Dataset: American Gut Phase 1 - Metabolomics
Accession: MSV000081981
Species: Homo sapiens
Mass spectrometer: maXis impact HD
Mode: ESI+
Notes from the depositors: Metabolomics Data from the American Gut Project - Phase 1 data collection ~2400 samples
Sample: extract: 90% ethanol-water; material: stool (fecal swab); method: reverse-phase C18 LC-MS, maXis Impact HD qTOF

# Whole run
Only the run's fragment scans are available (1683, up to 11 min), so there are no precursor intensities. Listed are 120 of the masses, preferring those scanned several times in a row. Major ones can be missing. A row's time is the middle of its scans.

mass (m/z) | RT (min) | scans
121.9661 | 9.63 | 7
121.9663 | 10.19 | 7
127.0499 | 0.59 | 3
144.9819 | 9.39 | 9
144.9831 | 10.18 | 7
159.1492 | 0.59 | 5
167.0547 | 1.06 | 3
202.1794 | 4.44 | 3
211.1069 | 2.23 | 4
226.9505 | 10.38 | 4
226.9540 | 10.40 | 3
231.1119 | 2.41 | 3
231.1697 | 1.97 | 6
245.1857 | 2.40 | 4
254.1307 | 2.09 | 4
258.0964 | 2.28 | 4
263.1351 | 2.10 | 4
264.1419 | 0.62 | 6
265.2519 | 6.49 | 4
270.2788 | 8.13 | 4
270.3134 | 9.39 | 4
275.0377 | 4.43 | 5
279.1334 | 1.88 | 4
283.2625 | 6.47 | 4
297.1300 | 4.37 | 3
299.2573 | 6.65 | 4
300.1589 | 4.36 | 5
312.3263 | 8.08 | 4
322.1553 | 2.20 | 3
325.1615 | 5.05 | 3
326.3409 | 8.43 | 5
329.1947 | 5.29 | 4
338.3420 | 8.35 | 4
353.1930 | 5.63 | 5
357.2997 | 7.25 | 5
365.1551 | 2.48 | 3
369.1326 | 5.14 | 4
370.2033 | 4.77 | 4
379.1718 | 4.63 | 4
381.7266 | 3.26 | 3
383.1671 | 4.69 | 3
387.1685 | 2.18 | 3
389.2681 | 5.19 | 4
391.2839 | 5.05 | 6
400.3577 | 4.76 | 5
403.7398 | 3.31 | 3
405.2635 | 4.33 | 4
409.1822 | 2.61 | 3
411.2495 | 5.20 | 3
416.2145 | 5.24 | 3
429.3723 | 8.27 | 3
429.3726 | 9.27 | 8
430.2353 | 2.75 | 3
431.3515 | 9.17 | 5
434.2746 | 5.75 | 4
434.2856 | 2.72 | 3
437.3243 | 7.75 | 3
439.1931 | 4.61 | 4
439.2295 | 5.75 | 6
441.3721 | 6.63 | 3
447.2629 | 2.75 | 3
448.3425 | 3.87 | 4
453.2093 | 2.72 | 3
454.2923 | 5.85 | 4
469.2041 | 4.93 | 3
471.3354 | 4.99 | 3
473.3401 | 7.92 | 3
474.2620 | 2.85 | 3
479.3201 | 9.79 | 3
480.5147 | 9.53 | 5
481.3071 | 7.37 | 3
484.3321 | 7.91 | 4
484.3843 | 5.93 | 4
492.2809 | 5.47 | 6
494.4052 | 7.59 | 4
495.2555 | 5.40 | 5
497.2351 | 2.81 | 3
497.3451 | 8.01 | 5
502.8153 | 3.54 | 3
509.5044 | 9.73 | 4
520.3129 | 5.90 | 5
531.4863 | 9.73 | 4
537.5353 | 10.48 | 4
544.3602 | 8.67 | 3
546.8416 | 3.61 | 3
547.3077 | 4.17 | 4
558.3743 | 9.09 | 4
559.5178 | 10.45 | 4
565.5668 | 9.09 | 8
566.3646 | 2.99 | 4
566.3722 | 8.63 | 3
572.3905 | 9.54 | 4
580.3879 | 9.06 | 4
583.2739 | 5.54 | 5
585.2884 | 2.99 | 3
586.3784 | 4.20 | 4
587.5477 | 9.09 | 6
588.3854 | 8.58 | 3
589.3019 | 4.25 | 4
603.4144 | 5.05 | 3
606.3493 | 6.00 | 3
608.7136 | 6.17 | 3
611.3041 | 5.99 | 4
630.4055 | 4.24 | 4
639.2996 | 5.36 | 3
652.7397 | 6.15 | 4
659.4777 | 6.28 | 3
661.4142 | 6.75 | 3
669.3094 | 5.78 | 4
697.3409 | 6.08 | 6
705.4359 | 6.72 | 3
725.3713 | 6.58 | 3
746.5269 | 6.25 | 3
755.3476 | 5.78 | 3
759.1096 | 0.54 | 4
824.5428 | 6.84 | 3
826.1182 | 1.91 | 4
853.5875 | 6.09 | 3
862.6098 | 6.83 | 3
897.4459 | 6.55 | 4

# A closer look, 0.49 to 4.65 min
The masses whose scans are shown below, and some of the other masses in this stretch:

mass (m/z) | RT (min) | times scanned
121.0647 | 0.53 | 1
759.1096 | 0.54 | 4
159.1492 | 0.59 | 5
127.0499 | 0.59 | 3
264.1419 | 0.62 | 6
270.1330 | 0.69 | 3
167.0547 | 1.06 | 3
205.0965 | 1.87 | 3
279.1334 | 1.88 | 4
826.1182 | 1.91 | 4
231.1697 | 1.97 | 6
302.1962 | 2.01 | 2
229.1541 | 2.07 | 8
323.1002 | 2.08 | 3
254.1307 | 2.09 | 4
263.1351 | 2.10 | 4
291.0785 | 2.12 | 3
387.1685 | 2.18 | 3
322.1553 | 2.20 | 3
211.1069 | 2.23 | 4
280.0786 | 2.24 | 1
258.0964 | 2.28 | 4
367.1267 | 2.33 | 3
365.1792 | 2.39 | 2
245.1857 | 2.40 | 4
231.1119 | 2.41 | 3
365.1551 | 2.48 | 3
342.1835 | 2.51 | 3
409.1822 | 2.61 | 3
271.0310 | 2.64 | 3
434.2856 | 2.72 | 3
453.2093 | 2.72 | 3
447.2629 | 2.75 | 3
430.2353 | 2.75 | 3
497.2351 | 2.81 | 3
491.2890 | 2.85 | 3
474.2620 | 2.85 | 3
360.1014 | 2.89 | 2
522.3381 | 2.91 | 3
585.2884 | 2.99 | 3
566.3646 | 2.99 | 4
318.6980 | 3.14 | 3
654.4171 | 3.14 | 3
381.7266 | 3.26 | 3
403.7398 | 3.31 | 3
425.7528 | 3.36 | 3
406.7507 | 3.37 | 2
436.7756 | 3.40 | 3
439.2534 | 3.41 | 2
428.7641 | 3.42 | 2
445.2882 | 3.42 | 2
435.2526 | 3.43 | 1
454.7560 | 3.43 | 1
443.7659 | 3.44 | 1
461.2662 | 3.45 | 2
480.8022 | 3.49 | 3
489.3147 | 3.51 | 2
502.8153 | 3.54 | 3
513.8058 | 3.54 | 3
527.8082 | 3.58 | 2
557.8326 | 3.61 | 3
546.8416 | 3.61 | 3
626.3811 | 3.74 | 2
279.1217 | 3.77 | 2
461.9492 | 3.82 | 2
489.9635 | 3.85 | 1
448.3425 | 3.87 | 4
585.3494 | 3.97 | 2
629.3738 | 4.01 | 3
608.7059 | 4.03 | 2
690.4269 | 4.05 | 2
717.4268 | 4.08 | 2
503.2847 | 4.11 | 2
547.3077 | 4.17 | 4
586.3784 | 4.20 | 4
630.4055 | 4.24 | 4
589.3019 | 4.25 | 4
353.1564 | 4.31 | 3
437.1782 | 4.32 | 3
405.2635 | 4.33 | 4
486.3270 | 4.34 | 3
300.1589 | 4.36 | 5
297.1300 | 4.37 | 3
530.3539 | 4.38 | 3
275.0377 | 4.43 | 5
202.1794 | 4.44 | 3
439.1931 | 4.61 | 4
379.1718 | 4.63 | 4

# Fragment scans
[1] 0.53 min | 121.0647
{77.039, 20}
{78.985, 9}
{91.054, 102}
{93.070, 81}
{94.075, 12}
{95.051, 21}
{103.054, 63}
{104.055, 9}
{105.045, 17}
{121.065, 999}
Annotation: Composition C8H9O+; not identified further. Confidence 1.00.
Assigned peaks:
- 121.065 = precursor
- 103.054 = C8H7+ (H2O lost)
- 93.070 = C7H9+ (CO lost)
- 91.054 = C7H7+ (CH2O lost)
- 77.039 = C6H5+ (C2H4O lost)

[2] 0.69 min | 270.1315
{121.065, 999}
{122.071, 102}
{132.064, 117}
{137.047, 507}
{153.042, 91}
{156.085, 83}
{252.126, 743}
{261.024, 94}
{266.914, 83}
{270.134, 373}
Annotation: Likely formula C13H19NO5 ([M+H]+, ion C13H20NO5+). Confidence 0.89.
Assigned peaks:
- 270.134 = precursor
- 137.047 = C7H7NO2+•
- 121.065 = C8H9O+ (C5H11NO4 lost)

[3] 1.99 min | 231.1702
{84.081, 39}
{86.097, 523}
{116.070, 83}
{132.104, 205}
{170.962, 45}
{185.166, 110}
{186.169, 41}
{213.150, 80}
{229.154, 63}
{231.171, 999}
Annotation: Likely formula C11H22N2O3 ([M+H]+, ion C11H23N2O3+). Confidence 0.93. Class: Carboxylic acids and derivatives. A better scan would help confirm this.
Possible structures for C11H22N2O3 [M+H]+ (probability):
- 0.07 Valylleucine, CC(C)CC(NC(=O)C(N)C(C)C)C(=O)O
- 0.06 ValylIsoleucine, CCC(C)C(NC(=O)C(N)C(C)C)C(=O)O
- 0.05 Leucylvaline, CC(C)CC(N)C(=O)NC(C(=O)O)C(C)C
- 0.03 CCCCNCC(=O)NC(C(=O)O)C(C)C
- 0.03 2-(5-aminopentanoylamino)-4-methylpentanoic acid, CC(C)CC(NC(=O)CCCCN)C(=O)O
- 0.76 something else
Assigned peaks:
- 231.171 = precursor
- 185.166 = C10H21N2O+ (CH2O2 lost)
- 116.070 = C5H10NO2+ (C6H13NO lost)
- 86.097 = C5H12N+ (C6H11NO3 lost)
- 84.081 = C5H10N+ (C6H13NO3 lost)

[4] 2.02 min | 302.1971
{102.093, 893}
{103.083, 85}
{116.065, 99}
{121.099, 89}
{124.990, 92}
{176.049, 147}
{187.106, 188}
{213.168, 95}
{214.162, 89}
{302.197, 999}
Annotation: Tentative composition C15H28NO5+. A better scan would help confirm this.

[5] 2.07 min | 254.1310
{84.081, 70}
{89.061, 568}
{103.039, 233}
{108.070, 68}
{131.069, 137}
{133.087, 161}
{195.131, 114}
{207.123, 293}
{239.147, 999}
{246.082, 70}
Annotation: Fragments with one fitting formula: 84.081 C5H10N+. No formula scored well. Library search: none.

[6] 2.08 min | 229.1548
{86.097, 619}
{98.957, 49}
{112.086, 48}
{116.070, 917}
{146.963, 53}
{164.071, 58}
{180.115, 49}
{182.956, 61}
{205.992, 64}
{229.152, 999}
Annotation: Fragments with one fitting formula: 116.070 C5H10NO2+, 86.097 C5H12N+. Possible markers: 86.097 (leucine or isoleucine immonium). Candidate ion formulas, none certain: C11H21N2O3+ 0.29. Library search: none.

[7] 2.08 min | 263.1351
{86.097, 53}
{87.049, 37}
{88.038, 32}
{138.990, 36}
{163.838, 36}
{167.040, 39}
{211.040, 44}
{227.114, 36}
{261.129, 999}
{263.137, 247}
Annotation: Tentative composition C12H20N2NaO3+. This ion alone may not settle the call.

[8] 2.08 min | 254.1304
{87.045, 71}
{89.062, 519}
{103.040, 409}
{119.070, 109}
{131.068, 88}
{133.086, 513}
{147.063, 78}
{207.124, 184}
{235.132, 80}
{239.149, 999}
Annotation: No formula scored well. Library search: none.

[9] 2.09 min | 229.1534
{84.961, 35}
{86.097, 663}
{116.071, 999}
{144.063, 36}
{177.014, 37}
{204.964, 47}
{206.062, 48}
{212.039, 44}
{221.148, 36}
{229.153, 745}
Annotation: Fragments with one fitting formula: 116.071 C5H10NO2+, 86.097 C5H12N+. Possible markers: 86.097 (leucine or isoleucine immonium). Candidate ion formulas, none certain: C11H21N2O3+ 0.17. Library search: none.

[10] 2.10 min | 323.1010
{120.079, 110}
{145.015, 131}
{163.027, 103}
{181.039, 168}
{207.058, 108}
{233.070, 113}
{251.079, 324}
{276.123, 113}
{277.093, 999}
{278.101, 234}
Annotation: Reads as metal adduct ion. Confidence 0.51.

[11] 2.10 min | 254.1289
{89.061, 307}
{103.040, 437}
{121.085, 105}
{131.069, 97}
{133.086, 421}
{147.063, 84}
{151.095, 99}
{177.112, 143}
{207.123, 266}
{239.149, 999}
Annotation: Fragments with one fitting formula: 103.040 C4H7O3+. No formula scored well. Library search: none.

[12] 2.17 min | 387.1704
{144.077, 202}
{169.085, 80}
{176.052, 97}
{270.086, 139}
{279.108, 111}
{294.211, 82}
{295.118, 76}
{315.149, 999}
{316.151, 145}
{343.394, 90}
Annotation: Fragments with one fitting formula: 144.077 C5H10N3O2+. No formula scored well. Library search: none.

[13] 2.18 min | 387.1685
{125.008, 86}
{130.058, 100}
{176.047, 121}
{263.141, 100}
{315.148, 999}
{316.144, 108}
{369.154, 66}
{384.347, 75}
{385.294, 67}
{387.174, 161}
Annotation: Tentative composition C22H24N2NaO3+. Confidence 0.53.
Assigned peaks:
- 387.174 = precursor
- 316.144 = C20H21NaO2+•
- 176.047 = C11H7NNa+

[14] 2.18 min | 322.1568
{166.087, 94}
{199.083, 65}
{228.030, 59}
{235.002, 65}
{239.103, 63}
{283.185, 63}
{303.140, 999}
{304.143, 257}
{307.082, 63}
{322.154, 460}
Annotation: Candidate ion formulas, none certain: C16H21FN3O3+ 0.68; C17H25NO3P+ 0.11. If right, neutral C16H20FN3O3, [M+H]+. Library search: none.

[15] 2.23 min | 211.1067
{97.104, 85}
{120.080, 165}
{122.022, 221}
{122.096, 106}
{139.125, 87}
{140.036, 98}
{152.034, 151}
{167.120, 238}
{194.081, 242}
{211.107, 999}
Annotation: Composition C10H15N2O3+; not identified further. A better scan would help confirm this.

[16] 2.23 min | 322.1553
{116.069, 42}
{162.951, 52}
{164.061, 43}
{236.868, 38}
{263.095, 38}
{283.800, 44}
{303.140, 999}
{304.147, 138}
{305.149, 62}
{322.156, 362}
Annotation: Tentative composition C19H20N3O2+. A better scan would help confirm this.

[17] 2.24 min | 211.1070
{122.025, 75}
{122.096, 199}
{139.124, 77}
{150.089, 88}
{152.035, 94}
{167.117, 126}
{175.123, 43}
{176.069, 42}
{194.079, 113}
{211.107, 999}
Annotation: Tentative composition C10H15N2O3+.

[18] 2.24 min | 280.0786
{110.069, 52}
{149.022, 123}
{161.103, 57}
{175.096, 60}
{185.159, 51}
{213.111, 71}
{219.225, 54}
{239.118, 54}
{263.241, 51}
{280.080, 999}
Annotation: Composition C11H15NNaO6+; not identified further. This ion alone may not settle the call.

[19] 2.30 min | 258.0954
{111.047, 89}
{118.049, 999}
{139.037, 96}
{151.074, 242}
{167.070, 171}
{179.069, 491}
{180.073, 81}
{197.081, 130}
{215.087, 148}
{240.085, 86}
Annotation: Fragments with one fitting formula: 118.049 C4H8NO3+. No formula scored well. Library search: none.

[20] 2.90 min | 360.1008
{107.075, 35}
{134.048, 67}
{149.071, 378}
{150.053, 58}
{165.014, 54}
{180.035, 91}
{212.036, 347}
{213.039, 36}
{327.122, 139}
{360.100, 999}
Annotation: [M+H]+ of C17H17N3O4S. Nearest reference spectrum Omeprazole sulfide 5-carboxylic acid, COc1ccc2[nH]c(SCc3ncc(C(=O)O)c(OC)c3C)nc2c1; the fit is partial, so an isomer is as likely.
Assigned peaks:
- 360.100 = precursor
- 327.122 = C17H17N3O4+•
- 180.035 = C8H8N2OS+•
- 149.071 = C8H9N2O+
- 134.048 = C7H6N2O+•

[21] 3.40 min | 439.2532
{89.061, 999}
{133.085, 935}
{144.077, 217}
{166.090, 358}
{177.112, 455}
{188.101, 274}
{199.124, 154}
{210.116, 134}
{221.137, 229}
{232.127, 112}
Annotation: Tentative composition C20H39O10+. This ion alone may not settle the call. Confidence 0.83.
Assigned peaks:
- 177.112 = C8H17O4+
- 133.085 = C6H13O3+
- 89.061 = C4H9O2+

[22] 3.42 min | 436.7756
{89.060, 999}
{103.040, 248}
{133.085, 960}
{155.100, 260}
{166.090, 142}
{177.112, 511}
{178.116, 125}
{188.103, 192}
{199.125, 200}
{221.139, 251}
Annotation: Fragments with one fitting formula: 103.040 C4H7O3+, 89.060 C4H9O2+. Possible markers: 89.060 (polyethylene glycol unit). No formula scored well. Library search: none.

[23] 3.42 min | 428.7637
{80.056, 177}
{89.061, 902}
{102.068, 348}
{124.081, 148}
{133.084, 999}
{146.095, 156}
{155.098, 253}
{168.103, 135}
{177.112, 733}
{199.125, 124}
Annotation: No formula scored well. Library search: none.

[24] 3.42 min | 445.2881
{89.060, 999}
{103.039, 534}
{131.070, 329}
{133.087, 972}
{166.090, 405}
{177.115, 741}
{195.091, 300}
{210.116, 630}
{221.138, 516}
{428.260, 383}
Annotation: Fragments with one fitting formula: 133.087 C6H13O3+, 103.039 C4H7O3+, 89.060 C4H9O2+. Possible markers: 133.087 (polyethylene glycol unit), 89.060 (polyethylene glycol unit). No formula scored well. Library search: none.

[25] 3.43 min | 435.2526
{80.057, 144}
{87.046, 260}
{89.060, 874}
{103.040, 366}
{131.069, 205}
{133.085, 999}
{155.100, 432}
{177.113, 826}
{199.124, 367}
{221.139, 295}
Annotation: Fragments with one fitting formula: 103.040 C4H7O3+, 89.060 C4H9O2+. Possible markers: 89.060 (polyethylene glycol unit). No formula scored well. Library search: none.

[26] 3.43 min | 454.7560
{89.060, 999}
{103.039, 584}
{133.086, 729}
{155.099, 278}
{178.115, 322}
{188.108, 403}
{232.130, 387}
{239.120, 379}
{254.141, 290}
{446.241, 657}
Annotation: Fragments with one fitting formula: 103.039 C4H7O3+, 89.060 C4H9O2+. Possible markers: 89.060 (polyethylene glycol unit). No formula scored well. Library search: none.

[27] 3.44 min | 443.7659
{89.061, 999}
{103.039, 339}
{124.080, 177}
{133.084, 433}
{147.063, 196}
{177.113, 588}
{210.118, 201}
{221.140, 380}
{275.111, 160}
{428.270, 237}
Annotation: Fragments with one fitting formula: 103.039 C4H7O3+. No formula scored well. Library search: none.

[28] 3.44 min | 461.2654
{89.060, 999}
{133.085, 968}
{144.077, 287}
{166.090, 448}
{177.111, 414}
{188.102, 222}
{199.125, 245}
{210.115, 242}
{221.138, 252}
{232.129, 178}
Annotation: Fragments with one fitting formula: 144.077 C5H10N3O2+, 89.060 C4H9O2+. Possible markers: 89.060 (polyethylene glycol unit). No formula scored well. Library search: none.

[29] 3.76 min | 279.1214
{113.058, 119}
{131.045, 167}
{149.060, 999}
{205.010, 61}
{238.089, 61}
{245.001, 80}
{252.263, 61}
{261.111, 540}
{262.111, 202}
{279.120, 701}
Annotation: Neutral losses: H2O to 261.111. No formula scored well. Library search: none.

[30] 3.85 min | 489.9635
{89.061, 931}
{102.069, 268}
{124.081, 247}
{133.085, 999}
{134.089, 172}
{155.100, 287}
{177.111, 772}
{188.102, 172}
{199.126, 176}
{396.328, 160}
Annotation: Fragments with one fitting formula: 89.061 C4H9O2+. Possible markers: 89.061 (polyethylene glycol unit). No formula scored well. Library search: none.

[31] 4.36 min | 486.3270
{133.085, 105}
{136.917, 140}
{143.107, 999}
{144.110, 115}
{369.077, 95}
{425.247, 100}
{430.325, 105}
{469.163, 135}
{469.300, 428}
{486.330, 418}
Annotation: Likely formula C22H44O10 ([M+NH4]+, ion C22H48NO10+). A better scan would help confirm this. Confidence 0.91.
Possible structures for C22H44O10 [M+NH4]+ (probability):
- 0.41 CCCCCC(=O)OCCOCCOCCOCCOCCOCCOCCOCCO
- 0.59 something else
Assigned peaks:
- 486.330 = precursor
- 469.300 = C22H45O10+ (NH3 lost)
- 143.107 = C8H15O2+

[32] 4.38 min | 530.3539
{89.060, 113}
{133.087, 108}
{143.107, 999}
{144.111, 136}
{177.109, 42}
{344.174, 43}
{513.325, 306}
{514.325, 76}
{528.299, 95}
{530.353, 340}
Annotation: Likely formula C24H48O11 ([M+NH4]+, ion C24H52NO11+). A better scan would help confirm this. Confidence 0.92.
Possible structures for C24H48O11 [M+NH4]+ (probability):
- 0.39 CCCCCC(=O)OCCOCCOCCOCCOCCOCCOCCOCCOCCO
- 0.06 CCC(C)CC(=O)OCCOCCOCCOCCOCCOCCOCCOCCOCCO (in silico)
- 0.55 something else
Assigned peaks:
- 530.353 = precursor
- 514.325 = C23H48NO11+ (CH4 lost)
- 143.107 = C8H15O2+
- 133.087 = C6H13O3+
- 89.060 = C4H9O2+

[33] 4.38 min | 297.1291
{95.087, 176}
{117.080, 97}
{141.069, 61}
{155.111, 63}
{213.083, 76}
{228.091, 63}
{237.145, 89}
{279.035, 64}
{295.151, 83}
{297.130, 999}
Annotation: Tentative composition C13H22NaO6+. A better scan would help confirm this.

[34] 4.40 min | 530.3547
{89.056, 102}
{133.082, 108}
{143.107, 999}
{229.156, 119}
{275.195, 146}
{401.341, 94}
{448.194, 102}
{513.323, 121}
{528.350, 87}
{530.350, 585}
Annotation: Fragments with one fitting formula: 143.107 C8H15O2+. No formula scored well. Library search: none.

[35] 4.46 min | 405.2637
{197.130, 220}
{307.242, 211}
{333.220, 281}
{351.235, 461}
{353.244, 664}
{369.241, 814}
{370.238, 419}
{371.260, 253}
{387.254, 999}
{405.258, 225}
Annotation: Likely formula C24H36O5 ([M+H]+, ion C24H37O5+).

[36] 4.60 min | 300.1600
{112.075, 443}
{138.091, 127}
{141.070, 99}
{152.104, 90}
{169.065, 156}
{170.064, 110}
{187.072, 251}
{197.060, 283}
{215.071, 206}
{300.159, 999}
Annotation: Tentative composition C18H22NO3+.

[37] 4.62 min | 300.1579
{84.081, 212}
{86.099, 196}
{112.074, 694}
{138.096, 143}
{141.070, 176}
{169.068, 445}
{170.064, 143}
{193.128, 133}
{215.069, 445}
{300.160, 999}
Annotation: Tentative composition C18H22NO3+. A better scan would help confirm this.

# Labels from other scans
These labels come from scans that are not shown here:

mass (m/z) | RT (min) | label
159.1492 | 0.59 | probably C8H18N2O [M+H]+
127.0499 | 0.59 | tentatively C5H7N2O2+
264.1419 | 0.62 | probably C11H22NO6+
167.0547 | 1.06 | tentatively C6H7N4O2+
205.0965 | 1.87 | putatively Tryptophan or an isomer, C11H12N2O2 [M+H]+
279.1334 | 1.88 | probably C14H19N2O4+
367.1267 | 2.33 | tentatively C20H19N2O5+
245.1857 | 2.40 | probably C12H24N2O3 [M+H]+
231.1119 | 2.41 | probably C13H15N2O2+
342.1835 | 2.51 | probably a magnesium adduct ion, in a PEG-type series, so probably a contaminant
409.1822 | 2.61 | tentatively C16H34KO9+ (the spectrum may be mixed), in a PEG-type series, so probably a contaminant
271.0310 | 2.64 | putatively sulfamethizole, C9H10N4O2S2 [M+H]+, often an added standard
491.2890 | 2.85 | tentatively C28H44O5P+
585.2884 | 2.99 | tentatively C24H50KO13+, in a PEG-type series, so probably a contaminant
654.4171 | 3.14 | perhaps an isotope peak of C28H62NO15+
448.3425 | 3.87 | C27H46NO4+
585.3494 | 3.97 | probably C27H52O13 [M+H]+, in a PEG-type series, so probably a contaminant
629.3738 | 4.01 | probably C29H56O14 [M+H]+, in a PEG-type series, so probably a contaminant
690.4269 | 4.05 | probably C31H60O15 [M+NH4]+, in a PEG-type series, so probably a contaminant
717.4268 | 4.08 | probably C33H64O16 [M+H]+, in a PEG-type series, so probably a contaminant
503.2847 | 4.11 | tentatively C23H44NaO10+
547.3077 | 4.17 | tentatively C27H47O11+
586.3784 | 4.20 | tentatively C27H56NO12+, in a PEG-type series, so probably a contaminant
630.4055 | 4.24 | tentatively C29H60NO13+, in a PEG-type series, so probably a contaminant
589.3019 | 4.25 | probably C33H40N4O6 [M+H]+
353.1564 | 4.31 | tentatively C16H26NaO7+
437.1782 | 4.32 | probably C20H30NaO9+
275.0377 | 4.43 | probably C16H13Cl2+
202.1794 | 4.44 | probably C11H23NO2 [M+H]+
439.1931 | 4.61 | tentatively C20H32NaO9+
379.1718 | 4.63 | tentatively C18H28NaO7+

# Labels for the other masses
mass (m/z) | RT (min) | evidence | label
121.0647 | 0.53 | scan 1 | C8H9O+
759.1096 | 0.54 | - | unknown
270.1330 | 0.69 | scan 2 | probably C13H19NO5 [M+H]+
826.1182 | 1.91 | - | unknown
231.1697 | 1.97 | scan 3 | probably C11H22N2O3 [M+H]+
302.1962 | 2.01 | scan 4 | tentatively C15H28NO5+
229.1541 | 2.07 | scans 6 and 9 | unknown
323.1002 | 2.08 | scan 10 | probably a metal adduct ion
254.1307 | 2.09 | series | likely an ethoxylated polymer, in a series 44.026 Da apart in neutral mass
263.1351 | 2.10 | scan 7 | tentatively C12H20N2NaO3+
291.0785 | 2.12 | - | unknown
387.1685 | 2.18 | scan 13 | tentatively C22H24N2NaO3+
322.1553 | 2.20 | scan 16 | tentatively C19H20N3O2+
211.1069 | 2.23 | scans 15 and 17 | probably C10H15N2O3+
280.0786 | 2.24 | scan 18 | probably C11H15NNaO6+
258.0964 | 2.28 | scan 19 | unknown
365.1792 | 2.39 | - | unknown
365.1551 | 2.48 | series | likely an ethoxylated polymer, in a series 44.026 Da apart in neutral mass
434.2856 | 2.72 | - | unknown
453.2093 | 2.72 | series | likely an ethoxylated polymer, in a series 44.026 Da apart in neutral mass
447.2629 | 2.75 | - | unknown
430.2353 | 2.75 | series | likely an ethoxylated polymer, in a series 44.026 Da apart in neutral mass
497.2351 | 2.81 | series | likely an ethoxylated polymer, in a series 44.026 Da apart in neutral mass
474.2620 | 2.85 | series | likely an ethoxylated polymer, in a series 44.026 Da apart in neutral mass
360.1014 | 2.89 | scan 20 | tentatively Omeprazole sulfide 5-carboxylic acid or an isomer, C17H17N3O4S [M+H]+
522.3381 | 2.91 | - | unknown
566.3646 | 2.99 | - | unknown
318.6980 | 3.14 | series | likely an ethoxylated polymer, in a series 44.026 Da apart in neutral mass
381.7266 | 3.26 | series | likely an ethoxylated polymer, in a series 44.026 Da apart in neutral mass
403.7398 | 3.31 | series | likely an ethoxylated polymer, in a series 44.026 Da apart in neutral mass
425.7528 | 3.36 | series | likely an ethoxylated polymer, in a series 44.026 Da apart in neutral mass
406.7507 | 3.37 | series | likely an ethoxylated polymer, in a series 44.026 Da apart in neutral mass
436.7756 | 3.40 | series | likely an ethoxylated polymer, in a series 44.026 Da apart in neutral mass
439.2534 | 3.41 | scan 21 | tentatively C20H39O10+
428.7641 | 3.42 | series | likely an ethoxylated polymer, in a series 44.026 Da apart in neutral mass
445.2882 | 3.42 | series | likely an ethoxylated polymer, in a series 44.026 Da apart in neutral mass
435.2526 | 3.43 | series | likely an ethoxylated polymer, in a series 44.026 Da apart in neutral mass
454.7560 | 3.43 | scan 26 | unknown
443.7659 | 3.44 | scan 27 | unknown
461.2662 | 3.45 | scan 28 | unknown
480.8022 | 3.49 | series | likely an ethoxylated polymer, in a series 44.026 Da apart in neutral mass
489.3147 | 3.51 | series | likely an ethoxylated polymer, in a series 44.026 Da apart in neutral mass
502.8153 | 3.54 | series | likely an ethoxylated polymer, in a series 44.026 Da apart in neutral mass
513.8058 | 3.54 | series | likely an ethoxylated polymer, in a series 44.026 Da apart in neutral mass
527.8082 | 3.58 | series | likely an ethoxylated polymer, in a series 44.026 Da apart in neutral mass
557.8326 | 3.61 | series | likely an ethoxylated polymer, in a series 44.026 Da apart in neutral mass
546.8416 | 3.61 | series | likely an ethoxylated polymer, in a series 44.026 Da apart in neutral mass
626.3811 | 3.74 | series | likely an ethoxylated polymer, in a series 44.026 Da apart in neutral mass
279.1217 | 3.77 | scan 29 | unknown
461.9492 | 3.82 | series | likely an ethoxylated polymer, in a series 44.026 Da apart in neutral mass
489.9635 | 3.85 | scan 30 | unknown
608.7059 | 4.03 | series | likely an ethoxylated polymer, in a series 44.026 Da apart in neutral mass
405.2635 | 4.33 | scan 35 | probably C24H36O5 [M+H]+
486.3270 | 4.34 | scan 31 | probably C22H44O10 [M+NH4]+
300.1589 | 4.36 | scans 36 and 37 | tentatively C18H22NO3+
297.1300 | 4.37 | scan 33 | tentatively C13H22NaO6+
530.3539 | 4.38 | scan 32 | probably C24H48O11 [M+NH4]+